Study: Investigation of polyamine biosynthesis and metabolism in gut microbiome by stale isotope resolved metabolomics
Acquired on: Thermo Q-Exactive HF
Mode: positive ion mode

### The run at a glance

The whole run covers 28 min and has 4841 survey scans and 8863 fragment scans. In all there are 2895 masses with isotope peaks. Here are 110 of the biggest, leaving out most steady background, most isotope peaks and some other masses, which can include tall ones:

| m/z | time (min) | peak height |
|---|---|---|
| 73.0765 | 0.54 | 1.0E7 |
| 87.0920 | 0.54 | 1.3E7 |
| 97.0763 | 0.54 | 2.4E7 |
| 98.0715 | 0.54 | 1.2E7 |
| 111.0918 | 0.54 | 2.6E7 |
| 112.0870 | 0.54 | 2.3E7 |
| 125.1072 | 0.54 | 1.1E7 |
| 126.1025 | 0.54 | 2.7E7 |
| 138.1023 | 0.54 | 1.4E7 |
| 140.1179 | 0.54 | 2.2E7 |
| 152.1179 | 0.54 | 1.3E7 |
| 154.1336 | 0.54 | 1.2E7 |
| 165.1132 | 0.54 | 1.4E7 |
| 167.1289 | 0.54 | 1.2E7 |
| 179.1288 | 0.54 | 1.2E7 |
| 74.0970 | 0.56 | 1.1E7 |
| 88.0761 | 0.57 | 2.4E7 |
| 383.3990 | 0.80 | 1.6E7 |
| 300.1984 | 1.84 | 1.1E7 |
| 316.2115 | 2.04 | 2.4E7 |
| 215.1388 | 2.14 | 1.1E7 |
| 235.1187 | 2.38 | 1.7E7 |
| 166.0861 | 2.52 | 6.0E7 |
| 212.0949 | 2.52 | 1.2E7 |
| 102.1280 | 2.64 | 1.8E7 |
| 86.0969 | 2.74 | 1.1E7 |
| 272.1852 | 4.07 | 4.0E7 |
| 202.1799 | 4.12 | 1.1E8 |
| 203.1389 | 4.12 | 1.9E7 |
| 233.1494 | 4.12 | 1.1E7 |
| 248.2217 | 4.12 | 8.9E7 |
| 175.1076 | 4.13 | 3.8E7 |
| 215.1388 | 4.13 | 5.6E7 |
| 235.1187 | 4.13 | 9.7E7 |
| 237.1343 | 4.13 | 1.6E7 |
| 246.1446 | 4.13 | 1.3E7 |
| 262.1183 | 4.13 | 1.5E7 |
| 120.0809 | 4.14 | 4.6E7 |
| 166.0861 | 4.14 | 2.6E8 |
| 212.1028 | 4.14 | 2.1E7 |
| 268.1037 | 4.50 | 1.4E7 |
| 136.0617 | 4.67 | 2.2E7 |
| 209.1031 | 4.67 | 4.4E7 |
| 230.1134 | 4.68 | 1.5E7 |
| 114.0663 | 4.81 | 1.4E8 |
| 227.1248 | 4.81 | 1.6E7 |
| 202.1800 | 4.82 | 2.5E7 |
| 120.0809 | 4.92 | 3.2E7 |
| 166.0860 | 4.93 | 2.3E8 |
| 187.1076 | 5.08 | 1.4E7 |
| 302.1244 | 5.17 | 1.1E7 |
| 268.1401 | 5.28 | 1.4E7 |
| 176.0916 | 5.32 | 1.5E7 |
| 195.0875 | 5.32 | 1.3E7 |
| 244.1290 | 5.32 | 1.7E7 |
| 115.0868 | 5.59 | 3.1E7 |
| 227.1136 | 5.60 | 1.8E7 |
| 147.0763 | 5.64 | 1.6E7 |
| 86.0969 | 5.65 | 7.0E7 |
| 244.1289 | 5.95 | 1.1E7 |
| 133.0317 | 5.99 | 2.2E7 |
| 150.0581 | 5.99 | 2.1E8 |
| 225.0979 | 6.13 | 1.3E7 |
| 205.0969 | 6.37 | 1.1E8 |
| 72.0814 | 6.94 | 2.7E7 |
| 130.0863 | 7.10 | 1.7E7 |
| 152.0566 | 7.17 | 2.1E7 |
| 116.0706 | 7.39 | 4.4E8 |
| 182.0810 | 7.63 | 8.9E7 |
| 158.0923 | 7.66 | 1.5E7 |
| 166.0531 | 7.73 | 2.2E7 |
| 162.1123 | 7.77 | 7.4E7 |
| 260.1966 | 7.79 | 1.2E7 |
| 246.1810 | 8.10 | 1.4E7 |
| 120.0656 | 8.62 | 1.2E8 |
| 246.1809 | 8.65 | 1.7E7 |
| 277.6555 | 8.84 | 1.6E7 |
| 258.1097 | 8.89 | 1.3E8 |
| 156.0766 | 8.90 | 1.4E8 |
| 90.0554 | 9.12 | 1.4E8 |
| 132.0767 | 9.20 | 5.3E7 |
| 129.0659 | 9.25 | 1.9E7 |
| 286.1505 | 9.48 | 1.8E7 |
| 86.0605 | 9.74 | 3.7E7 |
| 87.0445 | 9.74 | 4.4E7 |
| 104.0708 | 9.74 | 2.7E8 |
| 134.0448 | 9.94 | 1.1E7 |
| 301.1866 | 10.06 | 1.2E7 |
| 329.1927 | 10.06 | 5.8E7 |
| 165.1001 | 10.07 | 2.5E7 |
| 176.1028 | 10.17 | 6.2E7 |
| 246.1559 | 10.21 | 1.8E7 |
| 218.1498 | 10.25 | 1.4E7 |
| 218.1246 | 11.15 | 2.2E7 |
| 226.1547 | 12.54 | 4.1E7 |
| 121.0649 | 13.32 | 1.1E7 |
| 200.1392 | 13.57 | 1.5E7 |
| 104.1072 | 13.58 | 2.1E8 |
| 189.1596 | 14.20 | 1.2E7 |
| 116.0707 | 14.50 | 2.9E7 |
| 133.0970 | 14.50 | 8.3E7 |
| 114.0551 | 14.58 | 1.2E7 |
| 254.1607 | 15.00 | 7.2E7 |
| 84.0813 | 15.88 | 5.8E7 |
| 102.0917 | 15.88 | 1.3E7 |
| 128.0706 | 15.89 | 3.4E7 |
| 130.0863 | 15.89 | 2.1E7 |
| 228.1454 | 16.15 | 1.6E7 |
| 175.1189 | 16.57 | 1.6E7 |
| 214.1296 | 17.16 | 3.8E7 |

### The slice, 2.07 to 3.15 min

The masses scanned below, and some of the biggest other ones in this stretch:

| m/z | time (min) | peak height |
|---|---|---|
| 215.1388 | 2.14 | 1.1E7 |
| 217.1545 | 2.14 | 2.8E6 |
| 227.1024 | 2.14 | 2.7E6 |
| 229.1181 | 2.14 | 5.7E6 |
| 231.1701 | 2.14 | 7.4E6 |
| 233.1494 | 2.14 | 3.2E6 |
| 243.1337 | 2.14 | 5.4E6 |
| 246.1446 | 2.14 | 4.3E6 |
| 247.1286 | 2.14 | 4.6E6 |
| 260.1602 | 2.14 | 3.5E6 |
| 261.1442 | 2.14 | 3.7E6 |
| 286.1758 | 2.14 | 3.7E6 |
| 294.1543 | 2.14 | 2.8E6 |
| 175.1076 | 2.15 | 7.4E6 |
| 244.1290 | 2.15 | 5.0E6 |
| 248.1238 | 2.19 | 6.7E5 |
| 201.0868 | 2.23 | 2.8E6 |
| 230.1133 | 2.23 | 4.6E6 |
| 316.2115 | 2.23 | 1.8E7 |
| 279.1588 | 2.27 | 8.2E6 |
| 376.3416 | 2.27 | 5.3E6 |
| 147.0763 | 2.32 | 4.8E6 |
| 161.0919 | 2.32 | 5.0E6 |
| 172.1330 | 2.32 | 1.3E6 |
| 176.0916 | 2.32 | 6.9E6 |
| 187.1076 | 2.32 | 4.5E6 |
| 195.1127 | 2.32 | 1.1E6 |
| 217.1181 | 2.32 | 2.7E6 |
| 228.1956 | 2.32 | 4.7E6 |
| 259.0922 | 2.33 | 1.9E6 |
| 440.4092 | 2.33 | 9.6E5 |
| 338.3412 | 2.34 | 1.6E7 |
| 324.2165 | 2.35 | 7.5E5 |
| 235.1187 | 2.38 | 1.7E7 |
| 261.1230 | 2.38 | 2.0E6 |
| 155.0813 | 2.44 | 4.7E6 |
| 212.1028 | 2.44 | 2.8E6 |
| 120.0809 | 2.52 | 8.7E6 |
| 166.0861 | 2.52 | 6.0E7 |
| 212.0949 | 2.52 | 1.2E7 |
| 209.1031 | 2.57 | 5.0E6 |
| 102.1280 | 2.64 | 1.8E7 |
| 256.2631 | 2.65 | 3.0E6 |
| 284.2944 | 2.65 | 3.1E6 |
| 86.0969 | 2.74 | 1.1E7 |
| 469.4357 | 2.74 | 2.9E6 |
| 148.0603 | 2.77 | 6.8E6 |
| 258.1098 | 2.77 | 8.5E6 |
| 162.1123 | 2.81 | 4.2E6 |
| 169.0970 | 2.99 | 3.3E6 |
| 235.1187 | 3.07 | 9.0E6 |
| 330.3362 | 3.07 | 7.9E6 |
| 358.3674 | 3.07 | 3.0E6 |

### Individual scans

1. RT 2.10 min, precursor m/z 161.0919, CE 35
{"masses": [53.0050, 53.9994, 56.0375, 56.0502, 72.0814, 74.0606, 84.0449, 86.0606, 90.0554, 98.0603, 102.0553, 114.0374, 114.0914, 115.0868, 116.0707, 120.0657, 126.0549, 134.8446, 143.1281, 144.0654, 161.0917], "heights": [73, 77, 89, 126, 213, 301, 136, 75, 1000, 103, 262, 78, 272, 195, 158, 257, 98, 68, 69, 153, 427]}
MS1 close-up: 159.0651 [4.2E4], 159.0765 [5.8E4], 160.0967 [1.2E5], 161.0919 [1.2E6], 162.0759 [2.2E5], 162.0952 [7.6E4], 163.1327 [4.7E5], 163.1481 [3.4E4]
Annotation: Composition C6H13N2O3+; not identified further. (p = 1.00).
Peak formulas, by exact mass:
56.0502 = C3H6N+ loss of C3H7NO3
72.0814 = C4H10N+ loss of C2H3NO3
74.0606 = C3H8NO+ loss of C3H5NO2
84.0449 = C4H6NO+ loss of C2H7NO2
86.0606 = C4H8NO+ loss of C2H5NO2
90.0554 = C3H8NO2+ loss of C3H5NO
98.0603 = C5H8NO+ loss of CH5NO2
102.0553 = C4H8NO2+ loss of C2H5NO
115.0868 = C5H11N2O+ loss of CH2O2
116.0707 = C5H10NO2+ loss of CH3NO
120.0657 = C4H10NO3+ loss of C2H3N
126.0549 = C6H8NO2+ loss of H2O + NH3
144.0654 = C6H10NO3+ loss of NH3
161.0917 = precursor

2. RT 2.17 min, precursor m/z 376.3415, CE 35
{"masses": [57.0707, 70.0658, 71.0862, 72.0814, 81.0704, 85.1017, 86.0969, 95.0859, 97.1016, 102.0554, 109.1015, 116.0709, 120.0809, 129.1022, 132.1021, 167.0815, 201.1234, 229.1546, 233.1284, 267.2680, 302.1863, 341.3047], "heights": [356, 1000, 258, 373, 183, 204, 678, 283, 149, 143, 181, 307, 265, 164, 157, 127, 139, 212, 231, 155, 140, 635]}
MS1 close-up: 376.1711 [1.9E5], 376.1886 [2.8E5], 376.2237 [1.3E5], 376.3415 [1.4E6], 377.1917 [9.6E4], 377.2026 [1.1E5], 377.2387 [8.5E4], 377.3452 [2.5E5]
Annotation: Composition C21H46NO4+; not identified further. (p = 1.00).
Peak formulas, by exact mass:
57.0707 = C4H9+
71.0862 = C5H11+
81.0704 = C6H9+
85.1017 = C6H13+
95.0859 = C7H11+
97.1016 = C7H13+
109.1015 = C8H13+
267.2680 = C18H35O+
341.3047 = C21H41O3+ loss of H2O + NH3

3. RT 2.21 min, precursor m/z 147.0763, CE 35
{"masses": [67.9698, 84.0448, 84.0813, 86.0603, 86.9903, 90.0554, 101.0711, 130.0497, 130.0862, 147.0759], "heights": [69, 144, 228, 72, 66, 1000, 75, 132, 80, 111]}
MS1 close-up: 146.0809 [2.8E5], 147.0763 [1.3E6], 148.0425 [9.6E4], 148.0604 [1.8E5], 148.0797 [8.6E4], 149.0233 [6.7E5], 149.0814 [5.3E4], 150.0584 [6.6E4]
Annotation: Composition C5H11N2O3+; not identified further. (p = 1.00). Likely class: Carboxylic acids and derivatives.
Peak formulas, by exact mass:
84.0448 = C4H6NO+ loss of CH5NO2
86.0603 = C4H8NO+ loss of CH3NO2
90.0554 = C3H8NO2+ loss of C2H3NO
101.0711 = C4H9N2O+ loss of CH2O2
130.0497 = C5H8NO3+ loss of NH3
147.0759 = precursor

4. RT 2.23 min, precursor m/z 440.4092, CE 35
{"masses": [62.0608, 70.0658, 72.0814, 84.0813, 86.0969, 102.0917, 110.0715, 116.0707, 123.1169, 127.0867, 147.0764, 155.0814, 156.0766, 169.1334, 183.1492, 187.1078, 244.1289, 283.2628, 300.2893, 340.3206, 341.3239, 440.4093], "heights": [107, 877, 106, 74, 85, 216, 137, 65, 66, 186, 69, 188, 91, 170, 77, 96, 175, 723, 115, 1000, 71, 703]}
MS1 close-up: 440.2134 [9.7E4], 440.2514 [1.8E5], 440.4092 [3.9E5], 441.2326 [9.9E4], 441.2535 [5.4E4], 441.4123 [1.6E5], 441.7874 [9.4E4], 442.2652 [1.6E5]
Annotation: Best ion formula, uncertain: C27H54NO3+.

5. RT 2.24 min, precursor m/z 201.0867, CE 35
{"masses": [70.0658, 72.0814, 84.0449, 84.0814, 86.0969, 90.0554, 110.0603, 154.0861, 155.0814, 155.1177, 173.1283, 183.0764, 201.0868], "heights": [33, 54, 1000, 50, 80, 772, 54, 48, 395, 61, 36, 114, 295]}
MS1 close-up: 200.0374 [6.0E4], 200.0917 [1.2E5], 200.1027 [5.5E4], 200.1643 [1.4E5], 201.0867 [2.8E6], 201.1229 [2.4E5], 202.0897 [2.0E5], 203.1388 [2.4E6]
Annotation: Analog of Pyroglutamylvaline (CC(C)C(NC(=O)C1CCC(=O)N1)C(=O)O); mass difference -28.0313, -C2H4. Ion C8H13N2O4+, neutral C8H12N2O4. The link is tentative.
Peak formulas, by exact mass:
70.0658 = C4H8N+ loss of C4H5NO4
72.0814 = C4H10N+ loss of C4H3NO4
84.0449 = C4H6NO+ loss of C4H7NO3
86.0969 = C5H12N+ loss of C3HNO4
90.0554 = C3H8NO2+ loss of C5H5NO2
110.0603 = C6H8NO+ loss of C2H5NO3
155.0814 = C7H11N2O2+ loss of CH2O2
183.0764 = C8H11N2O3+ loss of H2O
201.0868 = precursor

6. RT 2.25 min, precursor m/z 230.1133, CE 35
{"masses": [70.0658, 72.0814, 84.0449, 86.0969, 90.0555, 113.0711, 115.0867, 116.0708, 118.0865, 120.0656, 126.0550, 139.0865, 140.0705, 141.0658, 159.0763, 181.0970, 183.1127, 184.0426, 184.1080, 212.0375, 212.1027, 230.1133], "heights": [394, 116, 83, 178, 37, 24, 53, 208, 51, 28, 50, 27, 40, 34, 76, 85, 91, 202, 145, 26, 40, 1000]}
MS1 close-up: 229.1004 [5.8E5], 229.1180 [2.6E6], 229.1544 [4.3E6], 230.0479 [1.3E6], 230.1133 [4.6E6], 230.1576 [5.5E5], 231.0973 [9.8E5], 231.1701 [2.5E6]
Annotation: Likely formula C9H15N3O4 ([M+H]+, ion C9H16N3O4+). (p = 0.93).
Peak formulas, by exact mass:
70.0658 = C4H8N+ loss of C5H8N2O4
72.0814 = C4H10N+ loss of C5H6N2O4
84.0449 = C4H6NO+ loss of C5H10N2O3
86.0969 = C5H12N+ loss of C4H4N2O4
90.0555 = C3H8NO2+ loss of C6H8N2O2
113.0711 = C5H9N2O+ loss of C4H7NO3
115.0867 = C5H11N2O+ loss of C4H5NO3
116.0708 = C5H10NO2+ loss of C4H6N2O2
118.0865 = C5H12NO2+ loss of C4H4N2O2
120.0656 = C4H10NO3+ loss of C5H6N2O
126.0550 = C6H8NO2+ loss of C3H8N2O2
139.0865 = C7H11N2O+ loss of C2H5NO3
140.0705 = C7H10NO2+ loss of C2H6N2O2
141.0658 = C6H9N2O2+ loss of C3H7NO2
159.0763 = C6H11N2O3+ loss of C3H5NO
184.1080 = C8H14N3O2+ loss of CH2O2
212.1027 = C9H14N3O3+ loss of H2O
230.1133 = precursor

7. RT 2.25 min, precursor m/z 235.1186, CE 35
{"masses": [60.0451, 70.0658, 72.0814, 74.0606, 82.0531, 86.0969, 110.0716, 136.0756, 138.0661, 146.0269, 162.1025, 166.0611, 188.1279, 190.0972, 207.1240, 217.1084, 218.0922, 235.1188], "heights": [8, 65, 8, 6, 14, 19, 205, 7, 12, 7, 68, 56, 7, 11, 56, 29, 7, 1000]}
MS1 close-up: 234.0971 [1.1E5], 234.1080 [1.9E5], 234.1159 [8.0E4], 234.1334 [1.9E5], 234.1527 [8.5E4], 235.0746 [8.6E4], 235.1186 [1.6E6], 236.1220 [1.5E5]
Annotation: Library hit: Cyclo(his-pro); C11H14N4O2; [M+H]+; O=C1NC(Cc2cnc[nH]2)C(=O)N2CCCC12.
Peak formulas, by exact mass:
70.0658 = C4H8N+ loss of C7H7N3O2
110.0716 = C5H8N3+ loss of C6H7NO2
138.0661 = C6H8N3O+ loss of C5H7NO
162.1025 = C9H12N3+ loss of C2H3NO2
166.0611 = C7H8N3O2+ loss of C4H7N
190.0972 = C10H12N3O+ loss of CH3NO
207.1240 = C10H15N4O+ loss of CO
217.1084 = C11H13N4O+ loss of H2O
235.1188 = precursor

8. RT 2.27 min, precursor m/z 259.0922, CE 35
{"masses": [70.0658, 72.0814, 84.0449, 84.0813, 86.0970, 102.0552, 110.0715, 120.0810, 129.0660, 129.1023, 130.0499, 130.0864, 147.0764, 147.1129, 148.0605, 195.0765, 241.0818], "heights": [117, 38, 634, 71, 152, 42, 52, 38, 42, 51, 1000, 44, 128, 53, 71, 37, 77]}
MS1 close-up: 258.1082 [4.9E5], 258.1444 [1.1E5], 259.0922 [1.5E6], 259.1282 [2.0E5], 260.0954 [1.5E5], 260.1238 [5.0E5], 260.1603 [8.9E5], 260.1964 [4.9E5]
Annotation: Composition C10H15N2O6+; not identified further. (p = 1.00). Likely class: Carboxylic acids and derivatives.
Peak formulas, by exact mass:
70.0658 = C4H8N+ loss of C6H7NO6
84.0449 = C4H6NO+ loss of C6H9NO5
84.0813 = C5H10N+ loss of C5H5NO6
86.0970 = C5H12N+ loss of C5H3NO6
102.0552 = C4H8NO2+ loss of C6H7NO4
129.0660 = C5H9N2O2+ loss of C5H6O4
129.1023 = C6H13N2O+ loss of C4H2O5
130.0499 = C5H8NO3+ loss of C5H7NO3
130.0864 = C6H12NO2+ loss of C4H3NO4
147.0764 = C5H11N2O3+ loss of C5H4O3
148.0605 = C5H10NO4+ loss of C5H5NO2
241.0818 = C10H13N2O5+ loss of H2O

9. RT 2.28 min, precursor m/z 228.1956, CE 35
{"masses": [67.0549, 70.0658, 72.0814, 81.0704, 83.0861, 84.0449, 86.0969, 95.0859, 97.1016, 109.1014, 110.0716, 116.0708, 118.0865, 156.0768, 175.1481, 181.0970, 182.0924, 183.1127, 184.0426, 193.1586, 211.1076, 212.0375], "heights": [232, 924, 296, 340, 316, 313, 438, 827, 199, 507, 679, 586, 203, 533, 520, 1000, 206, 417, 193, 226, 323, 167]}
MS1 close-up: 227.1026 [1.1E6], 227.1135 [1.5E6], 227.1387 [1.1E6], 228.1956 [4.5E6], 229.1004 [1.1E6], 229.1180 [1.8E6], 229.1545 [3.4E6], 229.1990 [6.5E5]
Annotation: Composition C13H26NO2+; not identified further. (p = 0.99).
Peak formulas, by exact mass:
67.0549 = C5H7+ loss of C8H19NO2
70.0658 = C4H8N+ loss of C9H18O2
72.0814 = C4H10N+ loss of C9H16O2
81.0704 = C6H9+ loss of C7H17NO2
83.0861 = C6H11+ loss of C7H15NO2
84.0449 = C4H6NO+ loss of C9H20O
86.0969 = C5H12N+ loss of C8H14O2
95.0859 = C7H11+ loss of C6H15NO2
97.1016 = C7H13+ loss of C6H13NO2
109.1014 = C8H13+ loss of C5H13NO2
116.0708 = C5H10NO2+ loss of C8H16
118.0865 = C5H12NO2+ loss of C8H14
175.1481 = C13H19+ loss of 2 H2O + NH3
193.1586 = C13H21O+ loss of H2O + NH3

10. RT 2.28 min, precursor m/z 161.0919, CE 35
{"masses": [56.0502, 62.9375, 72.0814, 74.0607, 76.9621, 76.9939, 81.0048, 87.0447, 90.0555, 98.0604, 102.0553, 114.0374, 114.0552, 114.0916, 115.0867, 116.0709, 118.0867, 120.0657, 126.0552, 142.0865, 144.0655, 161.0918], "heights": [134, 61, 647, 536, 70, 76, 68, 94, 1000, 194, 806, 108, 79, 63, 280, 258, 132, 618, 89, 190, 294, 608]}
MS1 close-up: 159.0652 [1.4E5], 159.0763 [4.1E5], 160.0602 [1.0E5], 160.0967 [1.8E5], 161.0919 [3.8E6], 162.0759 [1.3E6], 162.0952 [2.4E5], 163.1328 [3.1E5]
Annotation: Composition C6H13N2O3+; not identified further. (p = 1.00). Likely class: Carboxylic acids and derivatives.
Peak formulas, by exact mass:
56.0502 = C3H6N+ loss of C3H7NO3
72.0814 = C4H10N+ loss of C2H3NO3
74.0607 = C3H8NO+ loss of C3H5NO2
87.0447 = C4H7O2+ loss of C2H6N2O
90.0555 = C3H8NO2+ loss of C3H5NO
98.0604 = C5H8NO+ loss of CH5NO2
102.0553 = C4H8NO2+ loss of C2H5NO
114.0552 = C5H8NO2+ loss of CH5NO
115.0867 = C5H11N2O+ loss of CH2O2
116.0709 = C5H10NO2+ loss of CH3NO
118.0867 = C5H12NO2+ loss of HNCO
120.0657 = C4H10NO3+ loss of C2H3N
126.0552 = C6H8NO2+ loss of H2O + NH3
144.0655 = C6H10NO3+ loss of NH3
161.0918 = precursor

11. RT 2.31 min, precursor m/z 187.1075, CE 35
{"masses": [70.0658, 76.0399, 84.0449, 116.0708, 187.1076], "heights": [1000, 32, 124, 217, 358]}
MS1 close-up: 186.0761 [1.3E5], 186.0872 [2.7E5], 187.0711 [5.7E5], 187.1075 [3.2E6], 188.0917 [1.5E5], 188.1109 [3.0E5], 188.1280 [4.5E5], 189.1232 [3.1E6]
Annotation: Composition C8H15N2O3+; not identified further. (p = 1.00). Likely class: Carboxylic acids and derivatives.
Peak formulas, by exact mass:
70.0658 = C4H8N+ loss of C4H7NO3
84.0449 = C4H6NO+ loss of C4H9NO2
116.0708 = C5H10NO2+ loss of C3H5NO
187.1076 = precursor

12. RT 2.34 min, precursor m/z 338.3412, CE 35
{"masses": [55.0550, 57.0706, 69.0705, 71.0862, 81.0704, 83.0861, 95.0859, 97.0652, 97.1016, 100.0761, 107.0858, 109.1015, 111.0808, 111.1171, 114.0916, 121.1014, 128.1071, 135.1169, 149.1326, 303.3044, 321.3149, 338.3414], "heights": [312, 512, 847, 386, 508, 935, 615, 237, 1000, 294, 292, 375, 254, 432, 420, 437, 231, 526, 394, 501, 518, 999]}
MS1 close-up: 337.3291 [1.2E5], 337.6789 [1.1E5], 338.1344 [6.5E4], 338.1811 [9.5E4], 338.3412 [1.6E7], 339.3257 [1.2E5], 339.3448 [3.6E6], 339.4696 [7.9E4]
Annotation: Composition C22H44NO+; not identified further. (p = 1.00). Likely class: Fatty Acyls.
Peak formulas, by exact mass:
55.0550 = C4H7+
57.0706 = C4H9+
69.0705 = C5H9+
71.0862 = C5H11+
81.0704 = C6H9+
83.0861 = C6H11+
95.0859 = C7H11+
97.0652 = C6H9O+
97.1016 = C7H13+
100.0761 = C5H10NO+
107.0858 = C8H11+
109.1015 = C8H13+
111.0808 = C7H11O+
111.1171 = C8H15+
114.0916 = C6H12NO+
121.1014 = C9H13+
128.1071 = C7H14NO+
135.1169 = C10H15+
149.1326 = C11H17+
303.3044 = C22H39+ loss of H2O + NH3
321.3149 = C22H41O+ loss of NH3
338.3414 = precursor

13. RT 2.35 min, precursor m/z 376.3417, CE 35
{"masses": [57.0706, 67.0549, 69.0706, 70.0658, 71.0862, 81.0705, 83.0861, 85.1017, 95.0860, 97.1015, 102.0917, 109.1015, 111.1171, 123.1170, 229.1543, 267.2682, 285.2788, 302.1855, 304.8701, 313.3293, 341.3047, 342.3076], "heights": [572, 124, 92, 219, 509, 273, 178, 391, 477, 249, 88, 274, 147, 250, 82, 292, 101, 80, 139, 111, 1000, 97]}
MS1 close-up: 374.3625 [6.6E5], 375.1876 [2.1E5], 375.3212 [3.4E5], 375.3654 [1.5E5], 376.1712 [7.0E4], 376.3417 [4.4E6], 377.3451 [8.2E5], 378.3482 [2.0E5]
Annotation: Composition C21H46NO4+; not identified further. (p = 1.00).
Peak formulas, by exact mass:
57.0706 = C4H9+
67.0549 = C5H7+
69.0706 = C5H9+
71.0862 = C5H11+
81.0705 = C6H9+
83.0861 = C6H11+
85.1017 = C6H13+
95.0860 = C7H11+
97.1015 = C7H13+
109.1015 = C8H13+
111.1171 = C8H15+
123.1170 = C9H15+
267.2682 = C18H35O+
285.2788 = C18H37O2+ loss of C3H9NO2
341.3047 = C21H41O3+ loss of H2O + NH3

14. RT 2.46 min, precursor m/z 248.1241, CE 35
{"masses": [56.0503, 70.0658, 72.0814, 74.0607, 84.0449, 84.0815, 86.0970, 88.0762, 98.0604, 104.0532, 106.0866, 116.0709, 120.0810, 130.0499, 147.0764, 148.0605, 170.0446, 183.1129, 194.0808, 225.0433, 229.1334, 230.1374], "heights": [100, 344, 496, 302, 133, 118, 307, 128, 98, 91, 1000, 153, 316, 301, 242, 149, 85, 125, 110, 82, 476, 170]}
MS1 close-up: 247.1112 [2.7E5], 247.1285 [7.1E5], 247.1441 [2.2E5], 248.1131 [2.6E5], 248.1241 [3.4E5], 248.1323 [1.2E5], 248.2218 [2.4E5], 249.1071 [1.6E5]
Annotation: Small ions: 147.0764 C5H11N2O3+, 130.0499 C5H8NO3+, 120.0810 C8H10N+, 116.0709 C5H10NO2+, 106.0866 C4H12NO2+, 98.0604 C5H8NO+, 88.0762 C4H10NO+, 86.0970 C5H12N+, 84.0815 C5H10N+, 84.0449 C4H6NO+, 74.0607 C3H8NO+, 72.0814 C4H10N+, 70.0658 C4H8N+. Possible markers: 120.0810 (phenylalanine immonium), 86.0970 (leucine or isoleucine immonium), 70.0658 (proline immonium). No confident formula. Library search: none. The spectrum may be mixed.

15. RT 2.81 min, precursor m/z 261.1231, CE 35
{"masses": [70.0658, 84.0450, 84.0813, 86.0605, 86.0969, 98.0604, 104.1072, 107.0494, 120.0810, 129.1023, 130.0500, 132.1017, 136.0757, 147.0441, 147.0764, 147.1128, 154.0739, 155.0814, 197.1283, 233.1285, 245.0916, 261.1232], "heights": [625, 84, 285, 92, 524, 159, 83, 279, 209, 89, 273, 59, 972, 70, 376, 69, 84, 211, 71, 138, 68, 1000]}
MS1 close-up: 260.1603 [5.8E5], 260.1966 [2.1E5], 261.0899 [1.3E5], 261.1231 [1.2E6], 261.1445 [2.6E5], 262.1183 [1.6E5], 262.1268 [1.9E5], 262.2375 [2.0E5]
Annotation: Composition C14H17N2O3+; not identified further. (p = 1.00).
Peak formulas, by exact mass:
70.0658 = C4H8N+ loss of C10H9NO3
84.0450 = C4H6NO+ loss of C10H11NO2
84.0813 = C5H10N+ loss of C9H7NO3
86.0605 = C4H8NO+ loss of C10H9NO2
86.0969 = C5H12N+ loss of C9H5NO3
98.0604 = C5H8NO+ loss of C9H9NO2
107.0494 = C7H7O+ loss of C7H10N2O2
120.0810 = C8H10N+ loss of C6H7NO3
129.1023 = C6H13N2O+ loss of C8H4O2
130.0500 = C5H8NO3+ loss of C9H9N
136.0757 = C8H10NO+ loss of C6H7NO2
147.0441 = C9H7O2+ loss of C5H10N2O
147.0764 = C5H11N2O3+ loss of C9H6
155.0814 = C7H11N2O2+ loss of C7H6O
233.1285 = C13H17N2O2+ loss of CO
261.1232 = precursor

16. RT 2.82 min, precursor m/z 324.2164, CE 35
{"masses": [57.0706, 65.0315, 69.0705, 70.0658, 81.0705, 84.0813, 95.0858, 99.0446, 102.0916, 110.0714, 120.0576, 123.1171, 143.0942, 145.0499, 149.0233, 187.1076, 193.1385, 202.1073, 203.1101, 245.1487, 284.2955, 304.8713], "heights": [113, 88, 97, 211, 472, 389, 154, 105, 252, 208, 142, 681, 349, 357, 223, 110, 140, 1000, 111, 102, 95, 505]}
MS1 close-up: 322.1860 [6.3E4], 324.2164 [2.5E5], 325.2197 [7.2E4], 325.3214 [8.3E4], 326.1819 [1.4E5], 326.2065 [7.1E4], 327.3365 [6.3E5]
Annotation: Best ion formula, uncertain: C18H30NO4+. (p = 0.82).
Peak formulas, by exact mass:
57.0706 = C4H9+
69.0705 = C5H9+
70.0658 = C4H8N+
81.0705 = C6H9+
84.0813 = C5H10N+
95.0858 = C7H11+
99.0446 = C5H7O2+
102.0916 = C5H12NO+
120.0576 = C8H8O+•
123.1171 = C9H15+
145.0499 = C6H9O4+ loss of C12H21N
149.0233 = C8H5O3+
202.1073 = C9H16NO4+ loss of C9H14

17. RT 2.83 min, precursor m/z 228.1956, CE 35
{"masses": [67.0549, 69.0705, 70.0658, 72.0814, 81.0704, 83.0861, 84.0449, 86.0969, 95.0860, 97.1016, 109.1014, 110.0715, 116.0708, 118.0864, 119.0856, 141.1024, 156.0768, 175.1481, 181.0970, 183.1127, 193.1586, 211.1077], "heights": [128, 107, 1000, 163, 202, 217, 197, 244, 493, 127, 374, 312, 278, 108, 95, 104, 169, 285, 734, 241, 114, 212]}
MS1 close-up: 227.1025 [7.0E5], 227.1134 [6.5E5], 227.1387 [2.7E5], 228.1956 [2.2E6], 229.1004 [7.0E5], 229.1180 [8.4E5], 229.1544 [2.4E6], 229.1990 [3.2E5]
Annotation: Composition C13H26NO2+; not identified further. (p = 0.99).
Peak formulas, by exact mass:
67.0549 = C5H7+ loss of C8H19NO2
69.0705 = C5H9+ loss of C8H17NO2
70.0658 = C4H8N+ loss of C9H18O2
72.0814 = C4H10N+ loss of C9H16O2
81.0704 = C6H9+ loss of C7H17NO2
83.0861 = C6H11+ loss of C7H15NO2
84.0449 = C4H6NO+ loss of C9H20O
86.0969 = C5H12N+ loss of C8H14O2
95.0860 = C7H11+ loss of C6H15NO2
97.1016 = C7H13+ loss of C6H13NO2
109.1014 = C8H13+ loss of C5H13NO2
116.0708 = C5H10NO2+ loss of C8H16
118.0864 = C5H12NO2+ loss of C8H14
119.0856 = C9H11+
175.1481 = C13H19+ loss of 2 H2O + NH3
193.1586 = C13H21O+ loss of H2O + NH3

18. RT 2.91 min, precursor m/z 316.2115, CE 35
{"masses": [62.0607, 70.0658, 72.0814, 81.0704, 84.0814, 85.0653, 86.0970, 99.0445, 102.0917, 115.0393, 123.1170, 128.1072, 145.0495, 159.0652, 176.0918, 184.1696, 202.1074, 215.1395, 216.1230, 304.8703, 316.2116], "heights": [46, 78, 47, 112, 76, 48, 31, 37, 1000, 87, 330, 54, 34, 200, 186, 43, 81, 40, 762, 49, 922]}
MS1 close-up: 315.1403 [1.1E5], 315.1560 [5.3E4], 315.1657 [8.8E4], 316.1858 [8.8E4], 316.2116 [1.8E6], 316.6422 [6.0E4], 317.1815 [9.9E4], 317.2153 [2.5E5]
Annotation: Likely formula C16H29NO5 ([M+H]+, ion C16H30NO5+). (p = 0.87).
Ranked candidates for C16H29NO5 [M+H]+:
7% COC(=O)CCC(=O)OCCN1C(C)(C)CC(O)CC1(C)C
4% CC1(C)CC(OC(=O)CCCC(=O)O)CC(C)(C)N1CCO (in silico)
4% COC(=O)CCC(=O)OC1CC(C)(C)N(CCO)C(C)(C)C1 (in silico)
85% not listed
Peak formulas, by exact mass:
62.0607 = C2H8NO+
70.0658 = C4H8N+
72.0814 = C4H10N+
81.0704 = C6H9+
84.0814 = C5H10N+
85.0653 = C5H9O+
102.0917 = C5H12NO+
115.0393 = C5H7O3+
123.1170 = C9H15+ loss of C7H15NO5
128.1072 = C7H14NO+ loss of C9H16O4
159.0652 = C7H11O4+ loss of C9H19NO
176.0918 = C7H14NO4+ loss of C9H16O
184.1696 = C11H22NO+ loss of C5H8O4
202.1074 = C9H16NO4+ loss of C7H14O
216.1230 = C10H18NO4+ loss of C6H12O
316.2116 = precursor

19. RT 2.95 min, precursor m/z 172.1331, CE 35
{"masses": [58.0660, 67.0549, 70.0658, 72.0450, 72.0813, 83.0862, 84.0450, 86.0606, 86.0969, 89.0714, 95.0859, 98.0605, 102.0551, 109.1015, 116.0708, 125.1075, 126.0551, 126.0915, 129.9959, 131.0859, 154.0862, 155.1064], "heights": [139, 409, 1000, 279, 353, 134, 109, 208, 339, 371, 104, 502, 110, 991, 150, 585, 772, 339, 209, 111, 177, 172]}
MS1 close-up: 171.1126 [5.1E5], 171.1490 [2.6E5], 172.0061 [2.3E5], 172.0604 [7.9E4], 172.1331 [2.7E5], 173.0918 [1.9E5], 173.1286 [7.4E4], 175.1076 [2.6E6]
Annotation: Composition C9H18NO2+; not identified further. (p = 0.99).
Peak formulas, by exact mass:
58.0660 = C3H8N+ loss of C6H10O2
67.0549 = C5H7+ loss of C4H11NO2
70.0658 = C4H8N+ loss of C5H10O2
72.0450 = C3H6NO+ loss of C6H12O
72.0813 = C4H10N+ loss of C5H8O2
83.0862 = C6H11+ loss of C3H7NO2
84.0450 = C4H6NO+ loss of C5H12O
86.0606 = C4H8NO+ loss of C5H10O
86.0969 = C5H12N+ loss of C4H6O2
95.0859 = C7H11+ loss of C2H7NO2
98.0605 = C5H8NO+ loss of C4H10O
102.0551 = C4H8NO2+ loss of C5H10
109.1015 = C8H13+ loss of CH5NO2
116.0708 = C5H10NO2+ loss of C4H8
126.0915 = C7H12NO+ loss of C2H6O
155.1064 = C9H15O2+ loss of NH3

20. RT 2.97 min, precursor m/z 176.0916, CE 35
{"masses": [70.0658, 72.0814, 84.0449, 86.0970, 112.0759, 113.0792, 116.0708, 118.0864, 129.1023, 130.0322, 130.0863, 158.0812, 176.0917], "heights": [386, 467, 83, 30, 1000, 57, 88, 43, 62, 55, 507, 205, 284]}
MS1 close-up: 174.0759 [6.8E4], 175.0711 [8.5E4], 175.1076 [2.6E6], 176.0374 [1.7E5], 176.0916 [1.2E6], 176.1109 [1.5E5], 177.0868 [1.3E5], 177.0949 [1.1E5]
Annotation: Composition C7H14NO4+; not identified further. (p = 1.00).
Peak formulas, by exact mass:
70.0658 = C4H8N+ loss of C3H6O4
72.0814 = C4H10N+ loss of C3H4O4
84.0449 = C4H6NO+ loss of C3H8O3
112.0759 = C6H10NO+ loss of CH2O2 + H2O
116.0708 = C5H10NO2+ loss of C2H4O2
118.0864 = C5H12NO2+ loss of C2H2O2
130.0863 = C6H12NO2+ loss of CH2O2
158.0812 = C7H12NO3+ loss of H2O
176.0917 = precursor

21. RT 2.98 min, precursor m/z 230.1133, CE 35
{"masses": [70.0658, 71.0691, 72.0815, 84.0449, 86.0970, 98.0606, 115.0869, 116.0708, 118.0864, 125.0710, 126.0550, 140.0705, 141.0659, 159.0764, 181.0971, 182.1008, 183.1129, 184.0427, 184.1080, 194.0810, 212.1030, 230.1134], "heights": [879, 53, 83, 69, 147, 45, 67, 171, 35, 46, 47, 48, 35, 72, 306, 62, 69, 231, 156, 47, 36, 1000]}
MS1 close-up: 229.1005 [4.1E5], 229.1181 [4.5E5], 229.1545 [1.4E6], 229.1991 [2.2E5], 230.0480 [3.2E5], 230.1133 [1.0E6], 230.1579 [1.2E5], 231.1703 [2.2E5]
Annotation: Likely formula C9H15N3O4 ([M+H]+, ion C9H16N3O4+). (p = 0.93).
Peak formulas, by exact mass:
70.0658 = C4H8N+ loss of C5H8N2O4
72.0815 = C4H10N+ loss of C5H6N2O4
84.0449 = C4H6NO+ loss of C5H10N2O3
86.0970 = C5H12N+ loss of C4H4N2O4
98.0606 = C5H8NO+ loss of C4H8N2O3
115.0869 = C5H11N2O+ loss of C4H5NO3
116.0708 = C5H10NO2+ loss of C4H6N2O2
118.0864 = C5H12NO2+ loss of C4H4N2O2
125.0710 = C6H9N2O+ loss of C3H7NO3
126.0550 = C6H8NO2+ loss of C3H8N2O2
140.0705 = C7H10NO2+ loss of C2H6N2O2
159.0764 = C6H11N2O3+ loss of C3H5NO
184.1080 = C8H14N3O2+ loss of CH2O2
212.1030 = C9H14N3O3+ loss of H2O
230.1134 = precursor

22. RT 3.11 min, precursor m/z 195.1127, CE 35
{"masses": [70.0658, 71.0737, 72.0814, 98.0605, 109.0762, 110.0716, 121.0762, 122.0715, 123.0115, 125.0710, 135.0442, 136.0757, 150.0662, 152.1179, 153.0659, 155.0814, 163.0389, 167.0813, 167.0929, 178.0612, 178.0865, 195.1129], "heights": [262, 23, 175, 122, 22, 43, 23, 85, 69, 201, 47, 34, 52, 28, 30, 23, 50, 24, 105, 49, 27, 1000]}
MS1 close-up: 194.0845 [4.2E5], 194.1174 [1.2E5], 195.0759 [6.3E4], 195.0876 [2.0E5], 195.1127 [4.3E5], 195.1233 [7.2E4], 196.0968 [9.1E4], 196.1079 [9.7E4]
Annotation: Composition C10H15N2O2+; not identified further. (p = 0.92).
Ranked candidates for C10H14N2O2 [M+H]+:
15% O=C1C2CCCN2C(=O)C2CCCN12
85% not listed
Peak formulas, by exact mass:
70.0658 = C4H8N+ loss of C6H7NO2
72.0814 = C4H10N+ loss of C6H5NO2
98.0605 = C5H8NO+ loss of C5H7NO
109.0762 = C6H9N2+ loss of C4H6O2
121.0762 = C7H9N2+ loss of C3H6O2
125.0710 = C6H9N2O+ loss of C4H6O
135.0442 = C8H7O2+ loss of C2H8N2
136.0757 = C8H10NO+ loss of C2H5NO
153.0659 = C7H9N2O2+ loss of C3H6
155.0814 = C7H11N2O2+ loss of C3H4
167.0813 = C8H11N2O2+ loss of C2H4
178.0865 = C10H12NO2+ loss of NH3
195.1129 = precursor

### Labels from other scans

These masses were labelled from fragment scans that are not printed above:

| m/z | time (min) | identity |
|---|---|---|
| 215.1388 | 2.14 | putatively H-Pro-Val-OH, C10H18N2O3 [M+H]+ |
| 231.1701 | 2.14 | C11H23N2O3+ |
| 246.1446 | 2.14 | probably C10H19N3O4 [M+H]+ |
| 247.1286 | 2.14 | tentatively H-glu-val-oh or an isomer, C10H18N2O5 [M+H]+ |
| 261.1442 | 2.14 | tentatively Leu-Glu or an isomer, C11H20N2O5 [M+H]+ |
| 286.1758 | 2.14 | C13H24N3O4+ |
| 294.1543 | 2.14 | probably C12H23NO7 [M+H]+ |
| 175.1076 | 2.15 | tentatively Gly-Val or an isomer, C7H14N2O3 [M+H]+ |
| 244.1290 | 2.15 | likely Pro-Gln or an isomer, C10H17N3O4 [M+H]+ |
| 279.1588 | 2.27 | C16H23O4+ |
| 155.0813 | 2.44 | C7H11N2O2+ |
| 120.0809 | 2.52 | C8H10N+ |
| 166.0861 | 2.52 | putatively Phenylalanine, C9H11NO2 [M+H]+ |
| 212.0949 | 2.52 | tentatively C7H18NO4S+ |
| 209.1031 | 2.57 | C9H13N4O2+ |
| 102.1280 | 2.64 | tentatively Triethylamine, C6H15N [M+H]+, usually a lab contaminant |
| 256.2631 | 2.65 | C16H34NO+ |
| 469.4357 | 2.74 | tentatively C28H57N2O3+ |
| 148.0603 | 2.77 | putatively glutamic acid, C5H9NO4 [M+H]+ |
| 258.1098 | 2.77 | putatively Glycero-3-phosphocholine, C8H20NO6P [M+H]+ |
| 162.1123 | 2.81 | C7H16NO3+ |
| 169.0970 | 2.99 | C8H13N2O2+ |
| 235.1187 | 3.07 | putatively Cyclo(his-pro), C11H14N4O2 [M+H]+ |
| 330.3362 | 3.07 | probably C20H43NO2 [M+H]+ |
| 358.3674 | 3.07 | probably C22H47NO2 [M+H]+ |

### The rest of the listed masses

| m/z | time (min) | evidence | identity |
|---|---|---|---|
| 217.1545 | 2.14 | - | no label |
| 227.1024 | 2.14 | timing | probably [M+H-NH3]+ of the molecule that gives 244.1290 (likely Pro-Gln or an isomer) |
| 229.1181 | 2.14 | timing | probably [M+H-H2O]+ of the molecule that gives 247.1286 (tentatively H-glu-val-oh or an isomer) |
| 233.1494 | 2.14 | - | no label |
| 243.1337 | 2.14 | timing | probably [M+H-H2O]+ of the molecule that gives 261.1442 (tentatively Leu-Glu or an isomer) |
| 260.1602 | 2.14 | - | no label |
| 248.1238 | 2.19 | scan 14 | no label |
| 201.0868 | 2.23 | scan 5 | C8H13N2O4+ |
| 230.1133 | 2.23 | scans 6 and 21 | probably C9H15N3O4 [M+H]+ |
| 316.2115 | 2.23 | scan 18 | probably C16H29NO5 [M+H]+ |
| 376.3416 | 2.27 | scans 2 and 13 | C21H46NO4+ |
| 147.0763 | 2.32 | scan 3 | C5H11N2O3+ |
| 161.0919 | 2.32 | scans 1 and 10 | C6H13N2O3+ |
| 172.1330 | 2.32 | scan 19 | C9H18NO2+ |
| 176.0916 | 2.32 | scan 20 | C7H14NO4+ |
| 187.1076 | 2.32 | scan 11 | C8H15N2O3+ |
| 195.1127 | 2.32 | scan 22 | C10H15N2O2+ |
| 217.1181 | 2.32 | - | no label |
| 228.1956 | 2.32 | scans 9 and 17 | C13H26NO2+ |
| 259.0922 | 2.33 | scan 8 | C10H15N2O6+ |
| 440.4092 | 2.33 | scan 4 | tentatively C27H54NO3+ |
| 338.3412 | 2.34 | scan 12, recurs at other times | C22H44NO+ (perhaps background, or a peak's tail) |
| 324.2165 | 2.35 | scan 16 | tentatively C18H30NO4+ |
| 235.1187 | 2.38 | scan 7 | putatively Cyclo(his-pro), C11H14N4O2 [M+H]+ |
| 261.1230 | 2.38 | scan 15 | C14H17N2O3+ |
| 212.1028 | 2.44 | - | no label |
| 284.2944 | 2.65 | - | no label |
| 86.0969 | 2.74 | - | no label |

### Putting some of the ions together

- At 2.14 min, 2 masses probably come from one molecule, tentatively H-glu-val-oh or an isomer (C10H18N2O5): 247.1286 [M+H]+ and 229.1181 [M+H-H2O]+.
- At 2.14 min, 2 masses probably come from one molecule, tentatively Leu-Glu or an isomer (C11H20N2O5): 261.1442 [M+H]+ and 243.1337 [M+H-H2O]+.
- At 2.15 min, 2 masses probably come from one molecule, likely Pro-Gln or an isomer (C10H17N3O4): 244.1290 [M+H]+ and 227.1024 [M+H-NH3]+.